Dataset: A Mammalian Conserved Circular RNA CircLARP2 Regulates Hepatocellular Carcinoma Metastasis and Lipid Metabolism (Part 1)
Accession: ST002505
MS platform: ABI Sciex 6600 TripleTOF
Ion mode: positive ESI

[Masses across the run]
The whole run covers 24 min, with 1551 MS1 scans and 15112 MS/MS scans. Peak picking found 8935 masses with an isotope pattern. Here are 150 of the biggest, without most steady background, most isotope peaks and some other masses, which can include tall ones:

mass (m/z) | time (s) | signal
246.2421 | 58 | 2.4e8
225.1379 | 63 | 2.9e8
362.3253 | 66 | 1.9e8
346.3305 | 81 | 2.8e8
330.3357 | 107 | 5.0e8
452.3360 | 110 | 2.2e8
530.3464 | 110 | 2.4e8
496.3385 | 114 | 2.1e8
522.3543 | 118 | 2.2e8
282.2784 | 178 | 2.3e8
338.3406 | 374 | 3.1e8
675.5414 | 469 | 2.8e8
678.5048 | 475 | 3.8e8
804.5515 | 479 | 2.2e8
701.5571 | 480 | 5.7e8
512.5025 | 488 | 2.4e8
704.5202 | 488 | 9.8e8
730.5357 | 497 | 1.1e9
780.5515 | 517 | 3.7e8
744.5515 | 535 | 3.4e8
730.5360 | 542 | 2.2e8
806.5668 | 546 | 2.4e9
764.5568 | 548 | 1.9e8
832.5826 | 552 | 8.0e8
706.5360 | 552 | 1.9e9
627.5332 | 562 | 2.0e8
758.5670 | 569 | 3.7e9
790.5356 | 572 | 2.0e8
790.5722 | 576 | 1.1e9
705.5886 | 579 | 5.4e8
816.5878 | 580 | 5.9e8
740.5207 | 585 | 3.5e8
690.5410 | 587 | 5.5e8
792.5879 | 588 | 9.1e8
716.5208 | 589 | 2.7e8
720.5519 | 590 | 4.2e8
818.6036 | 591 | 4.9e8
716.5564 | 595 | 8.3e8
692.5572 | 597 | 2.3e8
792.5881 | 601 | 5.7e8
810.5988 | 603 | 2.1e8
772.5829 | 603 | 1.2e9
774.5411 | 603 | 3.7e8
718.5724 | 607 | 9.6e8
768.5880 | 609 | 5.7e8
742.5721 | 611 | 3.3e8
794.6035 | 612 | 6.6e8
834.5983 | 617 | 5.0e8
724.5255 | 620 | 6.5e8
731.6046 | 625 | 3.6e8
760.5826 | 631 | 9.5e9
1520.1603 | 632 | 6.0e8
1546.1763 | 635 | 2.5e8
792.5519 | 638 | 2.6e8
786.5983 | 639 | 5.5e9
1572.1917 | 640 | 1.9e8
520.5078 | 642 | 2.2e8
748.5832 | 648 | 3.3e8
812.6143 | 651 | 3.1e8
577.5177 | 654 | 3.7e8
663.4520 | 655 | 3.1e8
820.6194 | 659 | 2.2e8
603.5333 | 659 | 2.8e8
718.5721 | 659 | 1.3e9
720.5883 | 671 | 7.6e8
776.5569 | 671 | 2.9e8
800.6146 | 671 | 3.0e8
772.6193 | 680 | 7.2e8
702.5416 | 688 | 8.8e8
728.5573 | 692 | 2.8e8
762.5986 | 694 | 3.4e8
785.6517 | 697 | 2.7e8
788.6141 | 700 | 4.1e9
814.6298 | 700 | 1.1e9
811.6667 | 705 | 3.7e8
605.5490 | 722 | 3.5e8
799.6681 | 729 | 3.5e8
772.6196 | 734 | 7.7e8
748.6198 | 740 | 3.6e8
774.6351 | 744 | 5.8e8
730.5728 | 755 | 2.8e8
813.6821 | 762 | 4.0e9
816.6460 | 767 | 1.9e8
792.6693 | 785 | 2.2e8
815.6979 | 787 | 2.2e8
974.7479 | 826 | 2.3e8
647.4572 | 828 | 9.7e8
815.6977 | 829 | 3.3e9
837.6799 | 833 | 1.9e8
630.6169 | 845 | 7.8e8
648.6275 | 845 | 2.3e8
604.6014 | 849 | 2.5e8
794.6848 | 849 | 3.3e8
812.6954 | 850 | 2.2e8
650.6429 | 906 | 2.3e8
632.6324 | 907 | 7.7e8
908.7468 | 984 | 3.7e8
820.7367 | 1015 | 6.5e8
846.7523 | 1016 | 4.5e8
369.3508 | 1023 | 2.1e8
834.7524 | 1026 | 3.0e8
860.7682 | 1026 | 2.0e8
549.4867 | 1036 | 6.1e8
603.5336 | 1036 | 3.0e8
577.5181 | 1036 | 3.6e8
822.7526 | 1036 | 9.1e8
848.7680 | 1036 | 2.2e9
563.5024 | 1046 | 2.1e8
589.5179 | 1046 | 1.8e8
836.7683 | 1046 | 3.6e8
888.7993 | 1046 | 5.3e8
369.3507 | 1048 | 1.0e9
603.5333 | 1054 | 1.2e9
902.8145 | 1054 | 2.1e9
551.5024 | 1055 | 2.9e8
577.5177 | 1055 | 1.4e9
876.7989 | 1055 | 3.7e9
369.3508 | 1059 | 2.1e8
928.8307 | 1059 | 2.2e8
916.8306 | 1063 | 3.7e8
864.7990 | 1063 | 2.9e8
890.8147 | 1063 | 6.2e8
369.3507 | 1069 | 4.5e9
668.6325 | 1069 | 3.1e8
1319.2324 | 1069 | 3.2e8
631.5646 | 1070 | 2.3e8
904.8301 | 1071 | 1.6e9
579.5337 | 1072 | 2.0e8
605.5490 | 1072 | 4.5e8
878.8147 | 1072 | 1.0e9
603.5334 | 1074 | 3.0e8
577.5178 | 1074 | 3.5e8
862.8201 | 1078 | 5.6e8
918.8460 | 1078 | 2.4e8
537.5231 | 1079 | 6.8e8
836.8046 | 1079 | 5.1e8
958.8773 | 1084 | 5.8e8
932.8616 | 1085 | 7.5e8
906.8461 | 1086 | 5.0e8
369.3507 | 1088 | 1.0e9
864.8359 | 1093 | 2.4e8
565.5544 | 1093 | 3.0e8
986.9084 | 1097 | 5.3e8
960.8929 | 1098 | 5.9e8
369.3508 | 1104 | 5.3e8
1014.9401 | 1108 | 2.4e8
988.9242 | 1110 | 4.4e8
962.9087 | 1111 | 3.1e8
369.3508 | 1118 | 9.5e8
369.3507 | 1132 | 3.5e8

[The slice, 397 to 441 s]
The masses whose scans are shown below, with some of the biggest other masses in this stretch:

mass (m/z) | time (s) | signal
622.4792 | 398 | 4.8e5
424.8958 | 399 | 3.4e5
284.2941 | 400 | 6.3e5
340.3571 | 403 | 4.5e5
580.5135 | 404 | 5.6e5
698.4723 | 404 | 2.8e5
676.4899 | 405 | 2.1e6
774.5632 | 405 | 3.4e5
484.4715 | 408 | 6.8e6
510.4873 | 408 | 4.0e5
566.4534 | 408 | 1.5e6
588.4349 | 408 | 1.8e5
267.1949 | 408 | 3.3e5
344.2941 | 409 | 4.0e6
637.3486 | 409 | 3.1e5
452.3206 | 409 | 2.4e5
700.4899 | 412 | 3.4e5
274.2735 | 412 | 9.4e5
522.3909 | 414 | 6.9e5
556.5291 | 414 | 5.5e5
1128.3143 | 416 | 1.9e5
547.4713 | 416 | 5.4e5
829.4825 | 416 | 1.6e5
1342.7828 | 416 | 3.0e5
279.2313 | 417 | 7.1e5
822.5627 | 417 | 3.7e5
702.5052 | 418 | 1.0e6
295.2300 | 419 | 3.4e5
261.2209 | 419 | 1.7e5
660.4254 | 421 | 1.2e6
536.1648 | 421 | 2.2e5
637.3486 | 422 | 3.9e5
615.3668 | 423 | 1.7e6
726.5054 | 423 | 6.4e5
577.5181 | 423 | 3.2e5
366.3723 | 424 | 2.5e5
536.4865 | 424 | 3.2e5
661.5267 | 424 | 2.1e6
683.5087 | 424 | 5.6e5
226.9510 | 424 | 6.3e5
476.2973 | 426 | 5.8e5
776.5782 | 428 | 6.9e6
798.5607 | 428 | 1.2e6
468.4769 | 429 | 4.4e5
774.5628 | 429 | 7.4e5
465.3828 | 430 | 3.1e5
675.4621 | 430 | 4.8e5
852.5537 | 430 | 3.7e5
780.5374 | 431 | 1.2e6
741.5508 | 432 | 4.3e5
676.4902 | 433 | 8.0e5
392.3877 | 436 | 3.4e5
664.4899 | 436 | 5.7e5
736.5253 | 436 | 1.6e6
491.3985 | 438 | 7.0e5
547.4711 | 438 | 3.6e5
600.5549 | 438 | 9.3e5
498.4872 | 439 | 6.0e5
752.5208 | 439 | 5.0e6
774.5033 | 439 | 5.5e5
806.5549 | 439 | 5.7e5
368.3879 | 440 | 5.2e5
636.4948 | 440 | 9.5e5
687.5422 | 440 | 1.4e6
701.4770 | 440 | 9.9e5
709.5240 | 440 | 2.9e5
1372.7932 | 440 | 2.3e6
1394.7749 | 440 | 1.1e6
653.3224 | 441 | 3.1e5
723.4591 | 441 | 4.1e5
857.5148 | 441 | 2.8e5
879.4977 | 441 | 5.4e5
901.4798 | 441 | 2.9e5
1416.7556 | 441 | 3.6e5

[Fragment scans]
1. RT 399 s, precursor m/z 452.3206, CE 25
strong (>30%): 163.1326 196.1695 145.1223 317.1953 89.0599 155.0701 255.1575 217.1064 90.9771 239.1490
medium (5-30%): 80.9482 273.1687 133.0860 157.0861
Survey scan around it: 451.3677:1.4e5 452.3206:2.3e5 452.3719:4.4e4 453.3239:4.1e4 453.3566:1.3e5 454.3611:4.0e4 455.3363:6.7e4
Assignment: Ion formula C22H46NO8+; adduct and structure open.
Annotated peaks:
89.0599 C4H9O2+
133.0860 C6H13O3+
145.1223 C8H17O2+
155.0701 C8H11O3+
157.0861 C8H13O3+
163.1326 C8H19O3+
196.1695 C12H22NO+
217.1064 C10H17O5+
239.1490 C10H23O6+

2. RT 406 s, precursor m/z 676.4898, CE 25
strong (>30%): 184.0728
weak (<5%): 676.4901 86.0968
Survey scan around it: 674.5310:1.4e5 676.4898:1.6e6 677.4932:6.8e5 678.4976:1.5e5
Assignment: Lipid PC 28:1 (C36H70NO8P, [M+H]+); chains and positions are not fixed.
Annotated peaks:
184.0728 C5H15NO4P+
676.4901 precursor

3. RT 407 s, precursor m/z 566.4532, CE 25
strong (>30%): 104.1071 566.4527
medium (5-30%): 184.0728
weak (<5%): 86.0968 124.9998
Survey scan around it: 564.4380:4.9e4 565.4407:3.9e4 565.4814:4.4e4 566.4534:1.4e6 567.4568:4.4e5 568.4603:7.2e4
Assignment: Ion formula C30H65NO6P+; adduct and structure open. Likely class: Glycerophospholipids.
Annotated peaks:
104.1071 C5H14NO+
184.0728 C5H15NO4P+
566.4527 precursor

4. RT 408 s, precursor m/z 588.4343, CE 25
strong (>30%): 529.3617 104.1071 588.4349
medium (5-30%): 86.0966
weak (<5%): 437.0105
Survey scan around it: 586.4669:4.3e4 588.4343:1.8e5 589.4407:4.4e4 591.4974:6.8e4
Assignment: Likely the lipid LPC O-22:0 (C30H64NO6P, [M+Na]+).
Annotated peaks:
86.0966 C5H12N+
104.1071 C5H14NO+
529.3617 C27H55NaO6P+
588.4349 precursor

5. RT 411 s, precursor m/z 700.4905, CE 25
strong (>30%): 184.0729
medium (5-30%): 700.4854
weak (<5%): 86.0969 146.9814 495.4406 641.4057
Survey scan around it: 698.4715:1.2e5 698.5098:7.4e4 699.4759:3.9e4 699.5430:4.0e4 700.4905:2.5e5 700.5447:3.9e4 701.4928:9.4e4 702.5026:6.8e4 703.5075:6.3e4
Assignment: Fragments are those of a phosphatidylcholine. Mass fits PC 30:3, C38H70NO8P, as [M+H]+.
Annotated peaks:
184.0729 C5H15NO4P+
700.4854 precursor

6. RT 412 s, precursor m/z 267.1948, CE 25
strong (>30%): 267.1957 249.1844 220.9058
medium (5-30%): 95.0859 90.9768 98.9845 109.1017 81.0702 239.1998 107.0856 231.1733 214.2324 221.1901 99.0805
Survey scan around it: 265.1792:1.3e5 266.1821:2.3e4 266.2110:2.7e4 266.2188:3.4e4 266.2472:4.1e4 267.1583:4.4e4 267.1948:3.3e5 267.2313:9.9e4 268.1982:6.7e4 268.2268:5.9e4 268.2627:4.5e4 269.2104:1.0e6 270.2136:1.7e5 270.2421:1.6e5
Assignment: Ion formula C16H27O3+; adduct and structure open.
Annotated peaks:
81.0702 C6H9+
95.0859 C7H11+
99.0805 C6H11O+
107.0856 C8H11+
109.1017 C8H13+
221.1901 C15H25O+
239.1998 C15H27O2+
249.1844 C16H25O2+
267.1957 precursor

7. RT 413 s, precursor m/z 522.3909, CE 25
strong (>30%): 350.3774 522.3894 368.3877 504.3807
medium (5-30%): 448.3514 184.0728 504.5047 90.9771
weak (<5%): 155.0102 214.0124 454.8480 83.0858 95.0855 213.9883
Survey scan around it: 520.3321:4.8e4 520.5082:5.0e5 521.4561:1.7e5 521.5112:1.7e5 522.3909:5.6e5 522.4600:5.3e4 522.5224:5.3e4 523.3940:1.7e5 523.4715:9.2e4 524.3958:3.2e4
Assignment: A weak lead: LPE O-22:1, C27H56NO6P, [M+H]+.
Annotated peaks:
155.0102 C3H8O5P+
184.0728 C5H15NO4P+
350.3774 C24H48N+
368.3877 C24H50NO+
504.3807 C27H55NO5P+
522.3894 precursor

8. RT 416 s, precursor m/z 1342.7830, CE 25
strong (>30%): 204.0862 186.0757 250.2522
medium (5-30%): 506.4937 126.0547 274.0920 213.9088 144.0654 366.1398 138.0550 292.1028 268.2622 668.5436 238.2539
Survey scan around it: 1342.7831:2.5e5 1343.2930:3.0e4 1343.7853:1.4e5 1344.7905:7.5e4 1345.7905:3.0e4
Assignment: Ion C64H116N3O26+, likely [M+H]+ of C64H115N3O26; structure open.
Structure candidates for C64H115N3O26 [M+H]+, most likely first:
8% CCCCCCCCCCCCC=CC(O)C(COC1OC(CO)C(OC2OC(CO)C(OC3OC(CO)C(O)C(O)C3NC(C)=O)C(OC3(C(=O)O)CC(O)C(NC(C)=O)C(C(O)C(O)CO)O3)C2O)C(O)C1O)NC(=O)CCCCCCCCCCCCCCC (in silico)
4% GM2 d18:1/15:0, CCCCCCCCCCCCCC=CC(O)C(COC1OC(CO)C(OC2OC(CO)C(OC3OC(CO)C(O)C(O)C3NC(C)=O)C(OC3(C(=O)O)CC(O)C(NC(C)=O)C(C(O)C(O)CO)O3)C2O)C(O)C1O)NC(=O)CCCCCCCCCCCCCC
88% none of these
Annotated peaks:
126.0547 C6H8NO2+
138.0550 C7H8NO2+
144.0654 C6H10NO3+
186.0757 C8H12NO4+
204.0862 C8H14NO5+
238.2539 C16H32N+
274.0920 C11H16NO7+
292.1028 C11H18NO8+
366.1398 C14H24NO10+
506.4937 C33H64NO2+

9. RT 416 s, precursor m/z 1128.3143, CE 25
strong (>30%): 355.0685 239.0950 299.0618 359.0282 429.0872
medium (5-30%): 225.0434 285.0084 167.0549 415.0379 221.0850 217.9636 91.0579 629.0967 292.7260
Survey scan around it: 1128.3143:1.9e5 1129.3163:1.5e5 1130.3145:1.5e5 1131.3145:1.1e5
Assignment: Reads as siloxane background ion.

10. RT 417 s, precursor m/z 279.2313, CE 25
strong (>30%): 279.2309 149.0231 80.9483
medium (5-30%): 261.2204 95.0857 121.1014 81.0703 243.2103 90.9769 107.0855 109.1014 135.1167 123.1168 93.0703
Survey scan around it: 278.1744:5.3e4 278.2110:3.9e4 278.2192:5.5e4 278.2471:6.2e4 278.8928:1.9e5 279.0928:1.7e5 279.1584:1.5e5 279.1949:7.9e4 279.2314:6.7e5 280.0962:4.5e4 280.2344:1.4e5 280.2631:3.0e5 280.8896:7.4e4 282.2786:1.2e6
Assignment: Ion formula C18H31O2+; adduct and structure open.

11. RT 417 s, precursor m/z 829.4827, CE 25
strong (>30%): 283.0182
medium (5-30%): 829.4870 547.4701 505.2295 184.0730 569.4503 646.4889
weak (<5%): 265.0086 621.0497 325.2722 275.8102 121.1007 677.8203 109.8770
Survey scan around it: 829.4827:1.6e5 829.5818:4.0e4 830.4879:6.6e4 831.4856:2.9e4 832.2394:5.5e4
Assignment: Lipid PI 32:2 (C41H75O13P, [M+Na]+); chains and positions are not fixed.
Annotated peaks:
283.0182 C6H13NaO9P+
547.4701 C33H64NaO4+
829.4870 precursor

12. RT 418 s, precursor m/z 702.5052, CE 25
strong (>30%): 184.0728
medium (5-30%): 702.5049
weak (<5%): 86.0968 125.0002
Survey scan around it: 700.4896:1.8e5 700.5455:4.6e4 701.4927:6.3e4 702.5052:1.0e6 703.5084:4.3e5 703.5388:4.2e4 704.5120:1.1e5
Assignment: Ion C38H73NO8P+, likely [M+H]+ of C38H72NO8P; structure open. Likely class: Glycerophospholipids.
Annotated peaks:
184.0728 C5H15NO4P+
702.5049 precursor

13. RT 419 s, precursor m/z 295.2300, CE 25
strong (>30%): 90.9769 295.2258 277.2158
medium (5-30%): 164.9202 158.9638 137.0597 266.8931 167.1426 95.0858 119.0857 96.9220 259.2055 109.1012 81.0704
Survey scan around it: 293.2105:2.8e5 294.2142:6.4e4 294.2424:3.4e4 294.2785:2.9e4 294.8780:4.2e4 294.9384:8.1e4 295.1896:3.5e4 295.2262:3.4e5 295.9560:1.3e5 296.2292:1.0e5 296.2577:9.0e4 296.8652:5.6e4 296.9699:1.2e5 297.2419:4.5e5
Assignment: Small ions: 95.0858 C7H11+, 81.0704 C6H9+. No formula scored well. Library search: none.

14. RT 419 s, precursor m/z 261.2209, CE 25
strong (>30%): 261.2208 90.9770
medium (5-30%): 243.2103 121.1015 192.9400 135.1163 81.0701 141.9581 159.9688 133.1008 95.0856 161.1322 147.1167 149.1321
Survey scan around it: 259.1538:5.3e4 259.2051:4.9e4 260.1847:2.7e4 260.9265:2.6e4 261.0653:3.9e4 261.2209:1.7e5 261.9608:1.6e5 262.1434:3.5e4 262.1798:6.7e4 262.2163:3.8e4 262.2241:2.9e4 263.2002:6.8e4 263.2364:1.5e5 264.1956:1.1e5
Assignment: Ion formula C18H29O+; adduct and structure open. Possibly formed in the source.

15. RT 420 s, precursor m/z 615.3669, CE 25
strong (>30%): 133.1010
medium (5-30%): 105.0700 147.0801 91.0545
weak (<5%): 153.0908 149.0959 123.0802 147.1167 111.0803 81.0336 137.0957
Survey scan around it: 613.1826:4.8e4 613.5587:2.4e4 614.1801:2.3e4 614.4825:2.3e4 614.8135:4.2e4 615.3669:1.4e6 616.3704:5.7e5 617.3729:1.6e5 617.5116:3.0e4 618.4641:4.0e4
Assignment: Ranked ion formulas (unconfirmed): C39H51O6+ 0.83. The first would be C39H50O6 as [M+H]+. Under C39H51O6+: peaks explained: 147.0801 C10H11O+, 133.1010 C10H13+, 105.0700 C8H9+, 91.0545 C7H7+. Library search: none.

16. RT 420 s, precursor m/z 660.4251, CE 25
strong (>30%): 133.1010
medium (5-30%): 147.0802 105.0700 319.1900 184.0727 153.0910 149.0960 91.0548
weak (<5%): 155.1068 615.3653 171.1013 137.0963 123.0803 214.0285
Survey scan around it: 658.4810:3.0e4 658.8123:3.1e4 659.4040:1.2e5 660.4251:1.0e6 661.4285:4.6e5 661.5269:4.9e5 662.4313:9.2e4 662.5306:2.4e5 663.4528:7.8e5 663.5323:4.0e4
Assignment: Ranked ion formulas (unconfirmed): C41H58NO6+ 0.66. Under C41H58NO6+: fragments: 319.1900 C19H27O4+, 155.1068 C9H15O2+, 153.0910 C9H13O2+, 149.0960 C10H13O+, 147.0802 C10H11O+, 133.1010 C10H13+, 105.0700 C8H9+, 91.0548 C7H7+. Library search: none.

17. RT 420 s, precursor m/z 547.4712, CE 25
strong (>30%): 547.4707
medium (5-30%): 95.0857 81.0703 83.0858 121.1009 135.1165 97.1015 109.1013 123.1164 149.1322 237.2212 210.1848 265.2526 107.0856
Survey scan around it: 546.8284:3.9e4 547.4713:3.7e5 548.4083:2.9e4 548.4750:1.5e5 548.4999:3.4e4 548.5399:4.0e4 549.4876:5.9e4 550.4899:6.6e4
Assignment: Ion formula C35H63O4+; adduct and structure open. Likely class: Glycerolipids.
Annotated peaks:
81.0703 C6H9+
83.0858 C6H11+
95.0857 C7H11+
97.1015 C7H13+
107.0856 C8H11+
109.1013 C8H13+
121.1009 C9H13+
123.1164 C9H15+
135.1165 C10H15+
149.1322 C11H17+
237.2212 C16H29O+
265.2526 C18H33O+
547.4707 precursor

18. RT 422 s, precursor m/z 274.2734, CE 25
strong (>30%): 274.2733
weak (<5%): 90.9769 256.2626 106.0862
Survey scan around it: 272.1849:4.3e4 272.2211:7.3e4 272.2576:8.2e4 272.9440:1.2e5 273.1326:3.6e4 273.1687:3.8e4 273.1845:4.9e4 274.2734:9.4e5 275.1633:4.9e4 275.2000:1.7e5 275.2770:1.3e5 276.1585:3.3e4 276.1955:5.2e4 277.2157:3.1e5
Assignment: Ion formula C16H36NO2+; adduct and structure open.

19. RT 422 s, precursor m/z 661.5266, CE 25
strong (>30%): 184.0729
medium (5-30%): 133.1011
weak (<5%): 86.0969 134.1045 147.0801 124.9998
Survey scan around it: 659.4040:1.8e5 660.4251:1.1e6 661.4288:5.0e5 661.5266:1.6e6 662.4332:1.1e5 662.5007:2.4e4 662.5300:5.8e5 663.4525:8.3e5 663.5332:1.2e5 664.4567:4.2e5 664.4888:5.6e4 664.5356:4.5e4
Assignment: [M+H]+ of SM 31:1;O2, C36H73N2O6P (rule-based lipid annotation). Only the total of carbons and double bonds is known.
Annotated peaks:
133.1011 C10H13+
184.0729 C5H15NO4P+

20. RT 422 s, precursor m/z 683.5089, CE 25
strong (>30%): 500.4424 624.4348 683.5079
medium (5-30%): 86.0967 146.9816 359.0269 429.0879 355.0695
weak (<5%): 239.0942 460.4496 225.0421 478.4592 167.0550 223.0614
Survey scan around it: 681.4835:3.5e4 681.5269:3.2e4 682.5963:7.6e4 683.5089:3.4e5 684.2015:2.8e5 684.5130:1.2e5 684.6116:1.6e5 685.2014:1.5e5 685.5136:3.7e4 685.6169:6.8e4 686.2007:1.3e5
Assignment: Elutes with scan 19, and the two masses fit one molecule, C36H73N2O6P, as [M+H]+ there and [M+Na]+ here. The ion is then C36H73N2NaO6P+.
Annotated peaks:
86.0967 C5H12N+
146.9816 C2H5NaO4P+
624.4348 C33H64NNaO6P+
683.5079 precursor

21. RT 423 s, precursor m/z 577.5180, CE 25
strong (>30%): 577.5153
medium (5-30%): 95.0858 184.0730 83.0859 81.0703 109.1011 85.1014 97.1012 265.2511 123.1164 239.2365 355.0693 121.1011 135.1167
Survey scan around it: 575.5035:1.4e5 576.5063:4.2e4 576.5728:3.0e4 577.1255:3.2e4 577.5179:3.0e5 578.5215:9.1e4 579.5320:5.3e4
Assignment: Small ions: 135.1167 C10H15+, 121.1011 C9H13+, 109.1011 C8H13+, 97.1012 C7H13+, 95.0858 C7H11+, 85.1014 C6H13+, 83.0859 C6H11+, 81.0703 C6H9+. No formula scored well. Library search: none.

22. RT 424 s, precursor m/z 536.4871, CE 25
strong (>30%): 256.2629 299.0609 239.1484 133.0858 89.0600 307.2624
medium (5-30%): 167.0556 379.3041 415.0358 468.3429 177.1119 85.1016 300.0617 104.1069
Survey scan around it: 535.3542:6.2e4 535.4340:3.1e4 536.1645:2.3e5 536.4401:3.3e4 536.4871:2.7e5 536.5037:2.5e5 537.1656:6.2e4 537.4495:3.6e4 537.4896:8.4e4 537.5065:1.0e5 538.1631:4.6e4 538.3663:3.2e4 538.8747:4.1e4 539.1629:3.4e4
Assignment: Small ions: 133.0858 C6H13O3+, 104.1069 C5H14NO+, 89.0600 C4H9O2+, 85.1016 C6H13+. No formula scored well. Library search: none. The spectrum may be mixed.

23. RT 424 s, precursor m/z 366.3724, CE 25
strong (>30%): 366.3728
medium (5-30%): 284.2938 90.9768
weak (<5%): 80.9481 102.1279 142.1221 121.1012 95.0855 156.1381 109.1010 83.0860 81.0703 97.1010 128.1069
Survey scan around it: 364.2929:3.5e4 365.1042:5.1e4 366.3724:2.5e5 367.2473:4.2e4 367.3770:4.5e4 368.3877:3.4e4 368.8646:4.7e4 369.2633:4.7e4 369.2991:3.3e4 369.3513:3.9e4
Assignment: Tentative composition C24H48NO+.
Structure candidates for C24H47NO [M+H]+, most likely first:
19% N,N-dipropyloctadec-9-enamide, CCCCCCCCC=CCCCCCCCC(=O)N(CCC)CCC
81% none of these
Annotated peaks:
81.0703 C6H9+
83.0860 C6H11+
95.0855 C7H11+
97.1010 C7H13+
102.1279 C6H16N+
109.1010 C8H13+
121.1012 C9H13+
128.1069 C7H14NO+
142.1221 C8H16NO+
156.1381 C9H18NO+
366.3728 precursor

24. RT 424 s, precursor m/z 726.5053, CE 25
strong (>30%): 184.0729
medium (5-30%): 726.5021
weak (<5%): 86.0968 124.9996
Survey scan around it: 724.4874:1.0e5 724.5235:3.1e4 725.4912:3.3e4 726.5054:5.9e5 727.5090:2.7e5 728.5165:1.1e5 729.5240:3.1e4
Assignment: Ion C40H73NO8P+, likely [M+H]+ of C40H72NO8P; structure open.
Annotated peaks:
184.0729 C5H15NO4P+
726.5021 precursor

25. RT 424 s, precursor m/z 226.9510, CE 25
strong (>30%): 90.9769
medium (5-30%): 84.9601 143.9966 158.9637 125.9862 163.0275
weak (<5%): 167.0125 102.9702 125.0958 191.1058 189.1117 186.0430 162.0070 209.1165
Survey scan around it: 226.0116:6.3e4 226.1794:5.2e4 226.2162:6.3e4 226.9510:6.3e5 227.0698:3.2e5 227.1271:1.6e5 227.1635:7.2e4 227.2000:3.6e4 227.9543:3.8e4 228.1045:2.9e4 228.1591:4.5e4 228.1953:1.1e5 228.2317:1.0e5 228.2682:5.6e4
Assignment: Reads as salt cluster ion.

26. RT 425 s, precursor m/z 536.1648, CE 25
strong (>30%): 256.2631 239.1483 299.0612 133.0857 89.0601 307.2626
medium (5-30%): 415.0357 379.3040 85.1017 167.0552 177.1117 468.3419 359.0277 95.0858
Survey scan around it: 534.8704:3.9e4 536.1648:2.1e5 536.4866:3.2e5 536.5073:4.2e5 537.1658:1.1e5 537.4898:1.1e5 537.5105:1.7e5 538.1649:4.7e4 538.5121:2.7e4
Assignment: Reads as siloxane background ion. A better scan would help confirm this. The spectrum may be mixed.

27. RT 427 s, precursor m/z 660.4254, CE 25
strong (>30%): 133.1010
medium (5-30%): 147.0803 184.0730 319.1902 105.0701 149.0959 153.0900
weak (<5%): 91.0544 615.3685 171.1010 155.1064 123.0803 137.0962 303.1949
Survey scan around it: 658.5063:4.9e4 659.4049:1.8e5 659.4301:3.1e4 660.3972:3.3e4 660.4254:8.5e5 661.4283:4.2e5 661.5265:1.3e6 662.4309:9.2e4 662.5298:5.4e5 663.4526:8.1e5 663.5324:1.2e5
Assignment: Small ions: 149.0959 C10H13O+, 133.1010 C10H13+, 105.0701 C8H9+. No formula scored well. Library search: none.

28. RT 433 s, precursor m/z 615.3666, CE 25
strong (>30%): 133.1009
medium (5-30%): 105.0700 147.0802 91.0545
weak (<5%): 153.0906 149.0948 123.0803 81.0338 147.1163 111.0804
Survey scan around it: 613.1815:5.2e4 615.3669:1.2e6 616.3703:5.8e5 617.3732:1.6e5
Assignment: Ranked ion formulas (unconfirmed): C39H51O6+ 0.83. The first would be C39H50O6 as [M+H]+. Under C39H51O6+: assigned product ions: 147.0802 C10H11O+, 133.1009 C10H13+, 105.0700 C8H9+, 91.0545 C7H7+. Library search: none.

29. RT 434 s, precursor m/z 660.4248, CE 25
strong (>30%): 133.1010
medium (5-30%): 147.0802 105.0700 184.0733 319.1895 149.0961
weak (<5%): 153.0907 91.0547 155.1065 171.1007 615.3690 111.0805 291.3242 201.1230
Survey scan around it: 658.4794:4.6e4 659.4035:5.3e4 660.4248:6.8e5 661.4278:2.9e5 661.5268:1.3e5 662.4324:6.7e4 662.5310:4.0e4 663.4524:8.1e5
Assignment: Small ions: 149.0961 C10H13O+, 147.0802 C10H11O+, 133.1010 C10H13+, 105.0700 C8H9+. No formula scored well. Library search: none.

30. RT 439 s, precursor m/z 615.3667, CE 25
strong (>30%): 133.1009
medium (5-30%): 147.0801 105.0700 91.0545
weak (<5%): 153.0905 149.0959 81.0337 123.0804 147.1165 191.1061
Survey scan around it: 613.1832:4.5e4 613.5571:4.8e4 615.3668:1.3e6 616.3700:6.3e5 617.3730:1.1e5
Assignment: Ranked ion formulas (unconfirmed): C39H51O6+ 0.81. The first would be C39H50O6 as [M+H]+. Under C39H51O6+: fragments: 147.0801 C10H11O+, 133.1009 C10H13+, 105.0700 C8H9+, 91.0545 C7H7+. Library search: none.

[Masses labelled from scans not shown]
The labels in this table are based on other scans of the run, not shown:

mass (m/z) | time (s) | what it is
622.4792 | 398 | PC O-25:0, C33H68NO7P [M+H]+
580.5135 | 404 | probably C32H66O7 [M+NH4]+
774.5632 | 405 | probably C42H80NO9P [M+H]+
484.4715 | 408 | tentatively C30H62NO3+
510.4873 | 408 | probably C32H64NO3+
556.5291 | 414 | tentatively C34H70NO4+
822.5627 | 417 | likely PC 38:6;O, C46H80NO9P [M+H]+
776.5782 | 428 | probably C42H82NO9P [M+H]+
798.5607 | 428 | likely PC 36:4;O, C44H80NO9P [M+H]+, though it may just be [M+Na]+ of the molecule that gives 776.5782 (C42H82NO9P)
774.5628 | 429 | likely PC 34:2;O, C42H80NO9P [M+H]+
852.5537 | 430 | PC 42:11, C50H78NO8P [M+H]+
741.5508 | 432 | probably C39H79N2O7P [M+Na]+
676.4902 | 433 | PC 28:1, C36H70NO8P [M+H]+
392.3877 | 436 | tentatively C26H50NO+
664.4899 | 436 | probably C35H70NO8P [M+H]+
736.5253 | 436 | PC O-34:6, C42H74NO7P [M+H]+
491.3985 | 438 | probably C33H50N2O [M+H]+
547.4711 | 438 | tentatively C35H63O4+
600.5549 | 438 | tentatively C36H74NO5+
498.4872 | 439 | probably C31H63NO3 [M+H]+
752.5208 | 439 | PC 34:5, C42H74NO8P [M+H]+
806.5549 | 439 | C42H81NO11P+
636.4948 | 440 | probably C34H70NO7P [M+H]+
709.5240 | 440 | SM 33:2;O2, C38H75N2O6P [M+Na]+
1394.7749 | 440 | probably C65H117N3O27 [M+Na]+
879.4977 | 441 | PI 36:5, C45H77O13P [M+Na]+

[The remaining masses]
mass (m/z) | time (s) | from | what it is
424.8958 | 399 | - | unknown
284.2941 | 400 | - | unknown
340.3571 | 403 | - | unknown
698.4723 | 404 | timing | probably [M+Na]+ of the molecule that gives 676.4899 (PC 28:1)
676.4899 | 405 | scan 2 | PC 28:1, C36H70NO8P [M+H]+
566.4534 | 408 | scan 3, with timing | probably [M+H]+ of the molecule that gives 588.4349 (likely LPC O-22:0)
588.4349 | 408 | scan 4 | likely LPC O-22:0, C30H64NO6P [M+Na]+
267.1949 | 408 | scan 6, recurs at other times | C16H27O3+ (perhaps background, or a peak's tail)
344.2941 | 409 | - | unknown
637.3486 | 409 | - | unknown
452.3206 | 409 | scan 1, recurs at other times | C22H46NO8+ (perhaps background, or a peak's tail)
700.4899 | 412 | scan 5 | PC 30:3, C38H70NO8P [M+H]+
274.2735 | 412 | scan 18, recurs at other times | probably C16H36NO2+ (perhaps background, or a peak's tail)
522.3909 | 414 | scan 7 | tentatively LPE O-22:1, C27H56NO6P [M+H]+
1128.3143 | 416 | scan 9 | probably a siloxane background ion
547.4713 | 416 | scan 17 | C35H63O4+
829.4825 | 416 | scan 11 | PI 32:2, C41H75O13P [M+Na]+
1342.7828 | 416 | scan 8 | probably C64H115N3O26 [M+H]+
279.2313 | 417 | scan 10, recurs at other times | probably C18H31O2+ (perhaps background, or a peak's tail)
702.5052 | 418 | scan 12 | probably C38H72NO8P [M+H]+
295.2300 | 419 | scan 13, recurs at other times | unknown (perhaps background, or a peak's tail)
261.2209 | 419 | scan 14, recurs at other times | probably C18H29O+ (perhaps background, or a peak's tail)
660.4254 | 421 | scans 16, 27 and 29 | unknown
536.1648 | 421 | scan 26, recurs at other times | probably a siloxane background ion (perhaps background, or a peak's tail)
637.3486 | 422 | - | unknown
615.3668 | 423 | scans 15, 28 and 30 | unknown
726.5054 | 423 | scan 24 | probably C40H72NO8P [M+H]+
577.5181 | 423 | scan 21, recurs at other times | unknown (perhaps background, or a peak's tail)
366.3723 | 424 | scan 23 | tentatively C24H48NO+
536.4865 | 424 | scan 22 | unknown
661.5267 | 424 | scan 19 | SM 31:1;O2, C36H73N2O6P [M+H]+
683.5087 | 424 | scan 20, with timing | probably [M+Na]+ of the molecule that gives 661.5267 (SM 31:1;O2)
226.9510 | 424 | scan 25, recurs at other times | probably a salt cluster ion (perhaps background, or a peak's tail)
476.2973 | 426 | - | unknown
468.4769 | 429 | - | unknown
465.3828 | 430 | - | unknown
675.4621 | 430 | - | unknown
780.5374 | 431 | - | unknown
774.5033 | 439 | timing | probably [M+Na]+ of the molecule that gives 752.5208 (PC 34:5)
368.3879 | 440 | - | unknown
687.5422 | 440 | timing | probably [M+H]+ of the molecule that gives 709.5240 (SM 33:2;O2)
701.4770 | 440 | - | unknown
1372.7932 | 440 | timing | probably [M+H]+ of the molecule that gives 1394.7749 (C65H117N3O27)
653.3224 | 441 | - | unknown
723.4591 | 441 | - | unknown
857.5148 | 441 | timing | probably [M+H]+ of the molecule that gives 879.4977 (PI 36:5)
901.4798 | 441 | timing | probably [M+2Na-H]+ of the molecule that gives 879.4977 (PI 36:5)
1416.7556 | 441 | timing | probably [M+2Na-H]+ of the molecule that gives 1394.7749 (C65H117N3O27)

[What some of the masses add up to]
- At 405 s, 2 masses probably come from one molecule, PC 28:1 (C36H70NO8P): 676.4899 [M+H]+ and 698.4723 [M+Na]+.
- At 408 s, 2 masses probably come from one molecule, likely LPC O-22:0 (C30H64NO6P): 588.4349 [M+Na]+ and 566.4534 [M+H]+.
- At 424 s, 2 masses probably come from one molecule, SM 31:1;O2 (C36H73N2O6P): 661.5267 [M+H]+ and 683.5087 [M+Na]+.
- At 439 s, 2 masses probably come from one molecule, PC 34:5 (C42H74NO8P): 752.5208 [M+H]+ and 774.5033 [M+Na]+.
- At 440 s, 2 masses probably come from one molecule, SM 33:2;O2 (C38H75N2O6P): 709.5240 [M+Na]+ and 687.5422 [M+H]+.
- At 440 s, 3 masses probably come from one molecule, C65H117N3O27: 1394.7749 [M+Na]+, 1372.7932 [M+H]+ and 1416.7556 [M+2Na-H]+.
- At 441 s, 3 masses probably come from one molecule, PI 36:5 (C45H77O13P): 879.4977 [M+Na]+, 857.5148 [M+H]+ and 901.4798 [M+2Na-H]+.